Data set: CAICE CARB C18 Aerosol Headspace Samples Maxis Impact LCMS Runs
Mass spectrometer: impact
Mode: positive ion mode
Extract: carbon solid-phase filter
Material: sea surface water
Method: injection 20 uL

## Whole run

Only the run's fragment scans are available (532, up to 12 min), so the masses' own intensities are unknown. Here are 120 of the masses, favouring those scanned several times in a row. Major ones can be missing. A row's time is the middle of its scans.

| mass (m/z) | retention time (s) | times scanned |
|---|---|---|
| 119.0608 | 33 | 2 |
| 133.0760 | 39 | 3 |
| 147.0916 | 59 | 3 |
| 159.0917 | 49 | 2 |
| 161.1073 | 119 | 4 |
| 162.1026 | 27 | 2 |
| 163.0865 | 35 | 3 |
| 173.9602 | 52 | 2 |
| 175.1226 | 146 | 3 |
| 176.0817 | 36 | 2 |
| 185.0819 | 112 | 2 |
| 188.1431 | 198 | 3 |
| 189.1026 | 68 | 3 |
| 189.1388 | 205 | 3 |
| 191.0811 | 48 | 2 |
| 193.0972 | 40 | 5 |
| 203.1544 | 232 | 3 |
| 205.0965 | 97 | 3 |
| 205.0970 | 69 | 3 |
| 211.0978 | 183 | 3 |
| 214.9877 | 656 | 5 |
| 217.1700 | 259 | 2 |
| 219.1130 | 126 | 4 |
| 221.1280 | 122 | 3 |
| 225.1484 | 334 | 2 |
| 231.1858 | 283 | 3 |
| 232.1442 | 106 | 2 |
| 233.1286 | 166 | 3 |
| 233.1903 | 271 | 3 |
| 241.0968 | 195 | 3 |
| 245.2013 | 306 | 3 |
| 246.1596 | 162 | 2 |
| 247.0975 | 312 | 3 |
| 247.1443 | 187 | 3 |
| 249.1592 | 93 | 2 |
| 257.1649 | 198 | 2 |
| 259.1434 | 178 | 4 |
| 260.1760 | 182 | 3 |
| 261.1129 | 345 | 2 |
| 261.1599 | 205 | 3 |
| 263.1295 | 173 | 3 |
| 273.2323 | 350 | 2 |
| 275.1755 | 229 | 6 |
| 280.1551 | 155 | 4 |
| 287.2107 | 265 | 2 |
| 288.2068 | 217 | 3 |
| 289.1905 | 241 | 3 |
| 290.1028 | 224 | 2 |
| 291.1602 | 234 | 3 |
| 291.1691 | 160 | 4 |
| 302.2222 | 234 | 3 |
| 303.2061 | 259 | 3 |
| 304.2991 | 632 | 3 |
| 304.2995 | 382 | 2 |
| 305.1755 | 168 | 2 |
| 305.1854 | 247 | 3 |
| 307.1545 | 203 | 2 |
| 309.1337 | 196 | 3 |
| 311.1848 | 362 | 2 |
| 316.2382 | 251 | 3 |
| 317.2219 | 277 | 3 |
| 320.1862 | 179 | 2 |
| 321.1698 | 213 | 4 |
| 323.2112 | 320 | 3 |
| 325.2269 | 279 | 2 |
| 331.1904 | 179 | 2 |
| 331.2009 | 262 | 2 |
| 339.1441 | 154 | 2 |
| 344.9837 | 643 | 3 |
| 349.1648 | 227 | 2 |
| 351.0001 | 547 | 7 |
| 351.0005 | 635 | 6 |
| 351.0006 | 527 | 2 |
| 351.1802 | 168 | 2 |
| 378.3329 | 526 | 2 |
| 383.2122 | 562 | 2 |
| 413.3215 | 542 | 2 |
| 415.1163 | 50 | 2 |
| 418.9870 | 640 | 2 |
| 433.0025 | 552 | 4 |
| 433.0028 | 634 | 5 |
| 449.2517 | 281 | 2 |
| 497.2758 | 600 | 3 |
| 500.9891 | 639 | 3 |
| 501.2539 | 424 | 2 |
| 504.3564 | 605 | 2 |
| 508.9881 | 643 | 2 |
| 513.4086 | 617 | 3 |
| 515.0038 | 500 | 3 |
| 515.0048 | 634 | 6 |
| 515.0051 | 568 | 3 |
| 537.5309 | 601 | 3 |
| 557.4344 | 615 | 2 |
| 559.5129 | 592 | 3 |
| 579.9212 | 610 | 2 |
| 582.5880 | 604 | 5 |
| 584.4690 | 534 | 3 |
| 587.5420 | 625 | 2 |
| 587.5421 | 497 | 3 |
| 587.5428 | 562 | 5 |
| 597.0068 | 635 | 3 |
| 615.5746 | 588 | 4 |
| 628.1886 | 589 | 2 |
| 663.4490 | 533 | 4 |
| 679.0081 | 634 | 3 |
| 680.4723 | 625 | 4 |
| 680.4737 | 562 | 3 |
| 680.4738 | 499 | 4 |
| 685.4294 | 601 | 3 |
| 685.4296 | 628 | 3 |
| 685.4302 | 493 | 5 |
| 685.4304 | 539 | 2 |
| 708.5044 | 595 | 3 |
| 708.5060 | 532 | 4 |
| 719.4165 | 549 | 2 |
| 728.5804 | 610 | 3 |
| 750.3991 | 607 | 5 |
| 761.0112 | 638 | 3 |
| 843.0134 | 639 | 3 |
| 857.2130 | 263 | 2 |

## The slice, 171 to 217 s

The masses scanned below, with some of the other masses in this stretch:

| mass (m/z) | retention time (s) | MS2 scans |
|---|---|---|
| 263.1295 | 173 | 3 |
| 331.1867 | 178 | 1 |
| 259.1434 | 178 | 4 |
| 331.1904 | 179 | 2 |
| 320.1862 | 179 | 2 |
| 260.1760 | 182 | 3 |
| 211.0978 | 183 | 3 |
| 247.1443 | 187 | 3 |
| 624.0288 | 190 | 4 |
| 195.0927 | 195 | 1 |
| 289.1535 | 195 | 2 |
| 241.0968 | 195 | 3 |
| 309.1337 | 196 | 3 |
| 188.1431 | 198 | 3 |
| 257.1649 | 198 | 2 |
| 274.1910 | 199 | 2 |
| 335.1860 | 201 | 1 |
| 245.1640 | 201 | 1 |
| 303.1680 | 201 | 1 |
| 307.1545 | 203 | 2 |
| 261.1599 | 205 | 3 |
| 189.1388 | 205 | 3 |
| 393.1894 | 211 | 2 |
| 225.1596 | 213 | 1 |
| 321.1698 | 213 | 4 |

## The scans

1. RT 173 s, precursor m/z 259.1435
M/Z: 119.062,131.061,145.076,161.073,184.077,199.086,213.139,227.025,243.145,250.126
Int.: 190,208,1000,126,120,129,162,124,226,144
Ion C15H19N2O2+, likely [M+H]+ of C15H18N2O2; structure open. Confidence 0.79.
Fragment ions: 213.139 C14H17N2+ loss of CH2O2; 199.086 C12H11N2O+ loss of C3H8O; 184.077 C12H10NO+ loss of C3H9NO; 145.076 C9H9N2+; 131.061 C8H7N2+

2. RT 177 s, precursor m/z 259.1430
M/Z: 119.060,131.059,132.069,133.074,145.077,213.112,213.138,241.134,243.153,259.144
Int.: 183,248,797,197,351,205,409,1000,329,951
Ion C15H19N2O2+, likely [M+H]+ of C15H18N2O2; structure open. Confidence 0.79.
Fragment ions: 259.144 C15H19N2O2+ (precursor); 241.134 C15H17N2O+ loss of H2O; 213.138 C14H17N2+ loss of CH2O2; 145.077 C9H9N2+; 131.059 C8H7N2+; 119.060 C7H7N2+

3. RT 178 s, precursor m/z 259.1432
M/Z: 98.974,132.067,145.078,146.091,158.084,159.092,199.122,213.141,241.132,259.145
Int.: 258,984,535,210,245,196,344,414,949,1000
Ion C15H19N2O2+, likely [M+H]+ of C15H18N2O2; structure open. Confidence 0.77.
Fragment ions: 259.145 C15H19N2O2+ (precursor); 241.132 C15H17N2O+ loss of H2O; 213.141 C14H17N2+ loss of CH2O2; 199.122 C13H15N2+ loss of C2H4O2; 159.092 C10H11N2+; 145.078 C9H9N2+

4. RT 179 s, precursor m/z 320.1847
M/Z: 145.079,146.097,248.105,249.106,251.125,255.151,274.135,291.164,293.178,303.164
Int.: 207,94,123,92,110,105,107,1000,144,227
Losses from the precursor: HCN to 293.178.

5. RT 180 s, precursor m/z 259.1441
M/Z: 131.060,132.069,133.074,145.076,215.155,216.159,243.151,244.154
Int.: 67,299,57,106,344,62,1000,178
Ion formula probably C15H19N2O2+. This scan alone may not settle the call.

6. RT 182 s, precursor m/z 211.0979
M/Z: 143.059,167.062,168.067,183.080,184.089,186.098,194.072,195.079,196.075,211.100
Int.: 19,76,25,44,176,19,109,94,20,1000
[M+H]+ of C12H10N4; a weak lead is 2,3-Phenazinediamine, Nc1cc2nc3ccccc3nc2cc1N or something close to it. Confidence 0.55.
Fragment ions: 211.100 C12H11N4+ (precursor); 194.072 C12H8N3+ loss of NH3; 184.089 C11H10N3+ loss of HCN; 167.062 C11H7N2+ loss of CH4N2; 143.059 C9H7N2+ loss of C3H4N2
Candidates for C12H10N4 [M+H]+, with the chance of each: 2,3-Phenazinediamine, Nc1cc2nc3ccccc3nc2cc1N, p=46%; phenazine-2,8-diamine, Nc1ccc2nc3ccc(N)cc3nc2c1, p=5%; phenazine-2,7-diamine, Nc1ccc2nc3cc(N)ccc3nc2c1, p=5%; phenazine-1,3-diamine, Nc1cc(N)c2nc3ccccc3nc2c1, p=3%; none of these, p=41%

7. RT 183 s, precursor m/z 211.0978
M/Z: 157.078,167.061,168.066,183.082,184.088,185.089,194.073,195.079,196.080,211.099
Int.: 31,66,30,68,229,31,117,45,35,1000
[M+H]+ of C12H10N4; a weak lead is 2,3-Phenazinediamine, Nc1cc2nc3ccccc3nc2cc1N or something close to it. Confidence 0.56.
Fragment ions: 211.099 C12H11N4+ (precursor); 194.073 C12H8N3+ loss of NH3; 184.088 C11H10N3+ loss of HCN; 167.061 C11H7N2+ loss of CH4N2; 157.078 C10H9N2+ loss of C2H2N2
Candidates for C12H10N4 [M+H]+, with the chance of each: 2,3-Phenazinediamine, Nc1cc2nc3ccccc3nc2cc1N, p=47%; phenazine-2,8-diamine, Nc1ccc2nc3ccc(N)cc3nc2c1, p=5%; phenazine-2,7-diamine, Nc1ccc2nc3cc(N)ccc3nc2c1, p=5%; phenazine-1,3-diamine, Nc1cc(N)c2nc3ccccc3nc2c1, p=3%; none of these, p=40%

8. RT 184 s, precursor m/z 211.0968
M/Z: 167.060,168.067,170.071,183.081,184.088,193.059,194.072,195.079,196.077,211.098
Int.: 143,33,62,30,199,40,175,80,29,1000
Composition C12H11N4+; not identified further. Confidence 1.00. Class: Diazanaphthalenes.
Fragment ions: 194.072 C12H8N3+ loss of NH3; 184.088 C11H10N3+ loss of HCN; 170.071 C10H8N3+ loss of C2H3N; 167.060 C11H7N2+ loss of CH4N2

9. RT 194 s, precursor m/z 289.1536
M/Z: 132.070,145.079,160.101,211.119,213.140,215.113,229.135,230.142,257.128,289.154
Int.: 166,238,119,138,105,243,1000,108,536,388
Ion formula probably C16H21N2O3+. Confidence 0.57.
Fragment ions: 289.154 C16H21N2O3+ (precursor); 257.128 C15H17N2O2+ loss of CH4O; 229.135 C14H17N2O+ loss of C2H4O2; 213.140 C14H17N2+ loss of C2H4O3

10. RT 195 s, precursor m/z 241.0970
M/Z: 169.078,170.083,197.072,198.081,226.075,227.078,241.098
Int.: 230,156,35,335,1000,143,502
Ion C14H13N2O2+, likely [M+H]+ of C14H12N2O2; structure open. This scan alone may not settle the call. Confidence 0.77.

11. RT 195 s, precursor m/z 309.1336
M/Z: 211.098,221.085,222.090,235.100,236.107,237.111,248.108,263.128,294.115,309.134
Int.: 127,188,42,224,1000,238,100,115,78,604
Likely metal adduct ion. Confidence 0.65.

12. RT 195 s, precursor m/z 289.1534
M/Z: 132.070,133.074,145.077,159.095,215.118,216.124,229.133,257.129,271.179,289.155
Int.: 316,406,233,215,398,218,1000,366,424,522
Losses from the precursor: CH4O to 257.129, C2H4O2 to 229.133.

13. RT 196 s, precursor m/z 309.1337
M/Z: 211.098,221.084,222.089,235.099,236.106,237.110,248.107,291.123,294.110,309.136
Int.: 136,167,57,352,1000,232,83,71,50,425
Likely metal adduct ion. Confidence 0.65.

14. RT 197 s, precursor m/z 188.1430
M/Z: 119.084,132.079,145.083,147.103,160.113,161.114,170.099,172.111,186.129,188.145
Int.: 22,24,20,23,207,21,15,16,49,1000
Ion C13H18N+, likely [M+H]+ of C13H17N; structure open. This scan alone may not settle the call. Confidence 0.89.
Fragment ions: 188.145 C13H18N+ (precursor); 172.111 C12H14N+ loss of CH4; 160.113 C11H14N+ loss of C2H4; 119.084 C9H11+ loss of C4H7N
Candidates for C13H17N [M+H]+, with the chance of each: 1,2,3,4,5,6,7,8-octahydroacridine, c1c2c(nc3c1CCCC3)CCCC2, p=18%; 9-methyl-2,3,5,6,7,8-hexahydro-1H-cyclopenta[b]quinoline, Cc1c2c(nc3c1CCC3)CCCC2, p=5%; 7-methyl-1-azatricyclo[7.3.1.05,13]trideca-5,7,9(13)-triene, Cc1cc2c3c(c1)CCCN3CCC2, p=4%; none of these, p=73%

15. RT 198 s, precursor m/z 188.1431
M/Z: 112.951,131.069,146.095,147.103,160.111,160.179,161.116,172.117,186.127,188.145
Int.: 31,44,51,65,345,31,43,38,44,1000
Ion C13H18N+, likely [M+H]+ of C13H17N; structure open. Confidence 0.82.
Fragment ions: 188.145 C13H18N+ (precursor); 160.111 C11H14N+ loss of C2H4; 146.095 C10H12N+ loss of C3H6
Candidates for C13H17N [M+H]+, with the chance of each: 1,2,3,4,5,6,7,8-octahydroacridine, c1c2c(nc3c1CCCC3)CCCC2, p=20%; 7-methyl-1-azatricyclo[7.3.1.05,13]trideca-5,7,9(13)-triene, Cc1cc2c3c(c1)CCCN3CCC2, p=5%; 1,2,3,4,7,8,9,10-octahydrophenanthridine, c1nc2c(c3c1CCCC3)CCCC2, p=4%; none of these, p=71%

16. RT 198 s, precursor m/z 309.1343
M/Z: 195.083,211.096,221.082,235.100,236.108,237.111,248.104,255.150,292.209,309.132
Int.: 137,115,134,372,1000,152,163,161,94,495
Ion formula probably C17H17N4O2+. Confidence 0.57.
Fragment ions: 309.132 C17H17N4O2+ (precursor); 236.108 C16H14NO+ loss of CH3N3O; 235.100 C14H11N4+ loss of C3H6O2; 221.082 C13H9N4+ loss of C4H8O2; 211.096 C12H11N4+ loss of C5H6O2
Candidates for C17H16N4O2 [M+H]+, with the chance of each: CCN(CC(=O)O)c1cc(C)c(C#N)c2nc3ccccc3n12 (in silico), p=15%; none of these, p=85%

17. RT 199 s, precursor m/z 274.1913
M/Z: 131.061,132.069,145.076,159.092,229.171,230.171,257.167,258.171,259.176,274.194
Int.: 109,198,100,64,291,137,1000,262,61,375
Ion formula probably C16H24N3O+. Confidence 0.58.
Fragment ions: 274.194 C16H24N3O+ (precursor); 257.167 C16H21N2O+ loss of NH3; 229.171 C15H21N2+ loss of CH3NO; 159.092 C10H11N2+; 145.076 C9H9N2+; 131.061 C8H7N2+
Candidates for C16H23N3O [M+H]+, with the chance of each: NC(=O)CCCCCCCCc1nc2ccccc2[nH]1 (in silico), p=16%; none of these, p=84%

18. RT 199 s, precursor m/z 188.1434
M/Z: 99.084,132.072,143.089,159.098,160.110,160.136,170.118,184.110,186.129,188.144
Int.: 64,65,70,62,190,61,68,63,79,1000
Composition C13H18N+; not identified further. This scan alone may not settle the call.

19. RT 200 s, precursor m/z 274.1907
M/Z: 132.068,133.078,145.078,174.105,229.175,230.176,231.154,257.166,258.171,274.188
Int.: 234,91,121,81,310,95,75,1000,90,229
Ion C16H24N3O+, likely [M+H]+ of C16H23N3O; structure open. This scan alone may not settle the call. Confidence 0.74.
Fragment ions: 257.166 C16H21N2O+ loss of NH3

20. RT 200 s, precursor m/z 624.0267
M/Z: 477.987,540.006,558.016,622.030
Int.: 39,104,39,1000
Likely inorganic or metal-containing ion. This scan alone may not settle the call. Confidence 0.62.

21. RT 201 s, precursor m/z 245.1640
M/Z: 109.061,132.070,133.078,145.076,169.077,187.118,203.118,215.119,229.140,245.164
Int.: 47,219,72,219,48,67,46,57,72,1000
Ion formula probably C15H21N2O+.

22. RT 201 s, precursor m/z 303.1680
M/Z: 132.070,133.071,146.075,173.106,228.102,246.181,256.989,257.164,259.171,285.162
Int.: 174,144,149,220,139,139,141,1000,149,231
Ion formula probably C17H23N2O3+.

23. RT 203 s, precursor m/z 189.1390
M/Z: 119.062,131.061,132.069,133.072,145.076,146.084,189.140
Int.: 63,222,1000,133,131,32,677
[M+H]+ of C12H16N2; a weak lead is 2-pentyl-1H-benzimidazole, CCCCCc1nc2ccccc2[nH]1 or something close to it. Confidence 0.50.
Fragment ions: 189.140 C12H17N2+ (precursor); 145.076 C9H9N2+ loss of C3H8; 131.061 C8H7N2+ loss of C4H10; 119.062 C7H7N2+ loss of C5H10
Candidates for C12H16N2 [M+H]+, with the chance of each: 2-pentyl-1H-benzimidazole, CCCCCc1nc2ccccc2[nH]1, p=30%; 2-(3-methylbutyl)-1H-benzimidazole, CC(C)CCc1nc2ccccc2[nH]1, p=6%; none of these, p=64%

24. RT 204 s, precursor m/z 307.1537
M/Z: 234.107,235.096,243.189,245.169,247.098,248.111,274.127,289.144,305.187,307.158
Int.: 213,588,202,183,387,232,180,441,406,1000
Ion formula probably C17H23O5+. Much of the strong signal is not assigned to this ion.

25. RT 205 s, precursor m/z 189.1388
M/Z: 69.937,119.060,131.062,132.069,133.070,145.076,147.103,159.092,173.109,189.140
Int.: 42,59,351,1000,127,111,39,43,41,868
Ion C12H17N2+, likely [M+H]+ of C12H16N2; structure open. Confidence 0.97.
Fragment ions: 189.140 C12H17N2+ (precursor); 173.109 C11H13N2+ loss of CH4; 159.092 C10H11N2+ loss of C2H6; 145.076 C9H9N2+ loss of C3H8; 131.062 C8H7N2+ loss of C4H10; 119.060 C7H7N2+ loss of C5H10
Candidates for C12H16N2 [M+H]+, with the chance of each: 2-pentyl-1H-benzimidazole, CCCCCc1nc2ccccc2[nH]1, p=30%; 2-(3-methylbutyl)-1H-benzimidazole, CC(C)CCc1nc2ccccc2[nH]1, p=6%; none of these, p=64%

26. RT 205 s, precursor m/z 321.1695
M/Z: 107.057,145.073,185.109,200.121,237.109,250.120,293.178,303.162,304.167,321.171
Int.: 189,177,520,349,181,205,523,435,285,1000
Losses from the precursor: H2O to 303.162, CO to 293.178.

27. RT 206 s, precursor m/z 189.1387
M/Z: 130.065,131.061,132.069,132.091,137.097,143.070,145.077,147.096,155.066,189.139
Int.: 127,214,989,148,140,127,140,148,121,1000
Ion C12H17N2+, likely [M+H]+ of C12H16N2; structure open. Confidence 0.70.
Fragment ions: 189.139 C12H17N2+ (precursor); 145.077 C9H9N2+ loss of C3H8; 131.061 C8H7N2+ loss of C4H10; 130.065 C9H8N+ loss of C3H9N
Candidates for C12H16N2 [M+H]+, with the chance of each: 2-pentyl-1H-benzimidazole, CCCCCc1nc2ccccc2[nH]1, p=38%; 2-(3-methylbutyl)-1H-pyrrolo[2,3-b]pyridine, CC(C)CCc1cc2cccnc2[nH]1, p=4%; none of these, p=58%

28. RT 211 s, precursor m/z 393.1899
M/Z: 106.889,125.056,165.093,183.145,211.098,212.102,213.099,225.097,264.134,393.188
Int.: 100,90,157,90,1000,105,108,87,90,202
Ion formula probably C21H29O7+. This scan alone may not settle the call. Confidence 0.75.
Fragment ions: 393.188 C21H29O7+ (precursor); 225.097 C8H17O7+; 213.099 C7H17O7+; 211.098 C11H15O4+

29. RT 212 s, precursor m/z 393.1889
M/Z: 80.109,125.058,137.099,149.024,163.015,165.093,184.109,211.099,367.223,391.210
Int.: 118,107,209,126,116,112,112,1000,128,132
Ion formula probably C21H29O7+. This scan alone may not settle the call. Much of the strong signal is not assigned to this ion.

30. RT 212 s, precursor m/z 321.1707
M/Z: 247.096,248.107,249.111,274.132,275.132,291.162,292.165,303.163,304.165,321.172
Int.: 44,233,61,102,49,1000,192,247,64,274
Likely metal adduct ion. Confidence 0.63.

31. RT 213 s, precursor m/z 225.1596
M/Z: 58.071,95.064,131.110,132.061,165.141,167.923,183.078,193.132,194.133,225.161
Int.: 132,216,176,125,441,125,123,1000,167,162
Losses from the precursor: C2H4O2 to 165.141.

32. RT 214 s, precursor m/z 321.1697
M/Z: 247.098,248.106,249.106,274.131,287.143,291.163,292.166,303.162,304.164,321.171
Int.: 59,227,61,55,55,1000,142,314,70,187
Likely metal adduct ion. Confidence 0.63.

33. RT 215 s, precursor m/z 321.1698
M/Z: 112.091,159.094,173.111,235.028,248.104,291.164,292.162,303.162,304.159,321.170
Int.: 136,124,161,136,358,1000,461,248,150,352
Losses from the precursor: H2O to 303.162. Candidate ion formulas, none certain: C17H26N2O2P+ 0.44.

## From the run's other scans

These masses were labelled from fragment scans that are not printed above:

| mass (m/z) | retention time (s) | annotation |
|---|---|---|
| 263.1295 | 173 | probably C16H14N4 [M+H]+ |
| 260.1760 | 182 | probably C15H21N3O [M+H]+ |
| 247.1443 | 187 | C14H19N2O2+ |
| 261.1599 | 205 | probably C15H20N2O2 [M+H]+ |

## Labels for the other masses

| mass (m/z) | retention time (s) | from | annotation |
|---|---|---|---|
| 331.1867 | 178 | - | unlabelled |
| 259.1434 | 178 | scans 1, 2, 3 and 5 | probably C15H18N2O2 [M+H]+ |
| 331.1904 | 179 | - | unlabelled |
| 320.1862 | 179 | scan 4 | unlabelled |
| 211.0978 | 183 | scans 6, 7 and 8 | tentatively 2,3-Phenazinediamine or an isomer, C12H10N4 [M+H]+ |
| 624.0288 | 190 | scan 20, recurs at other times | probably an inorganic or metal-containing ion (perhaps background, or a peak's tail) |
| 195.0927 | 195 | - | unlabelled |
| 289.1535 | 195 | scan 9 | tentatively C16H21N2O3+ |
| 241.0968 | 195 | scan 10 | probably C14H12N2O2 [M+H]+ |
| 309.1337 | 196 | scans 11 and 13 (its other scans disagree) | probably a metal adduct ion |
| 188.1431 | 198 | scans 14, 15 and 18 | probably C13H17N [M+H]+ |
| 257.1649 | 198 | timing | probably [M+H-NH3]+ of the molecule that gives 274.1910 (C16H23N3O) |
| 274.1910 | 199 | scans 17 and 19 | probably C16H23N3O [M+H]+ |
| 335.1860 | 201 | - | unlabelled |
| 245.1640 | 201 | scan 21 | tentatively C15H21N2O+ |
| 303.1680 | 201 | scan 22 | tentatively C17H23N2O3+ |
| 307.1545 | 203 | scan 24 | tentatively C17H23O5+ (the spectrum may be mixed) |
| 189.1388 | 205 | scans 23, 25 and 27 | tentatively 2-pentyl-1H-benzimidazole or an isomer, C12H16N2 [M+H]+ |
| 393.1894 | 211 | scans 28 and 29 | tentatively C21H29O7+ |
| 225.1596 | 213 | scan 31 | unlabelled |
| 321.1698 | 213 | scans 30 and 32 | probably a metal adduct ion |

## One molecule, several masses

- At 199 s, 2 masses probably come from one molecule, C16H23N3O: 274.1910 [M+H]+ and 257.1649 [M+H-NH3]+.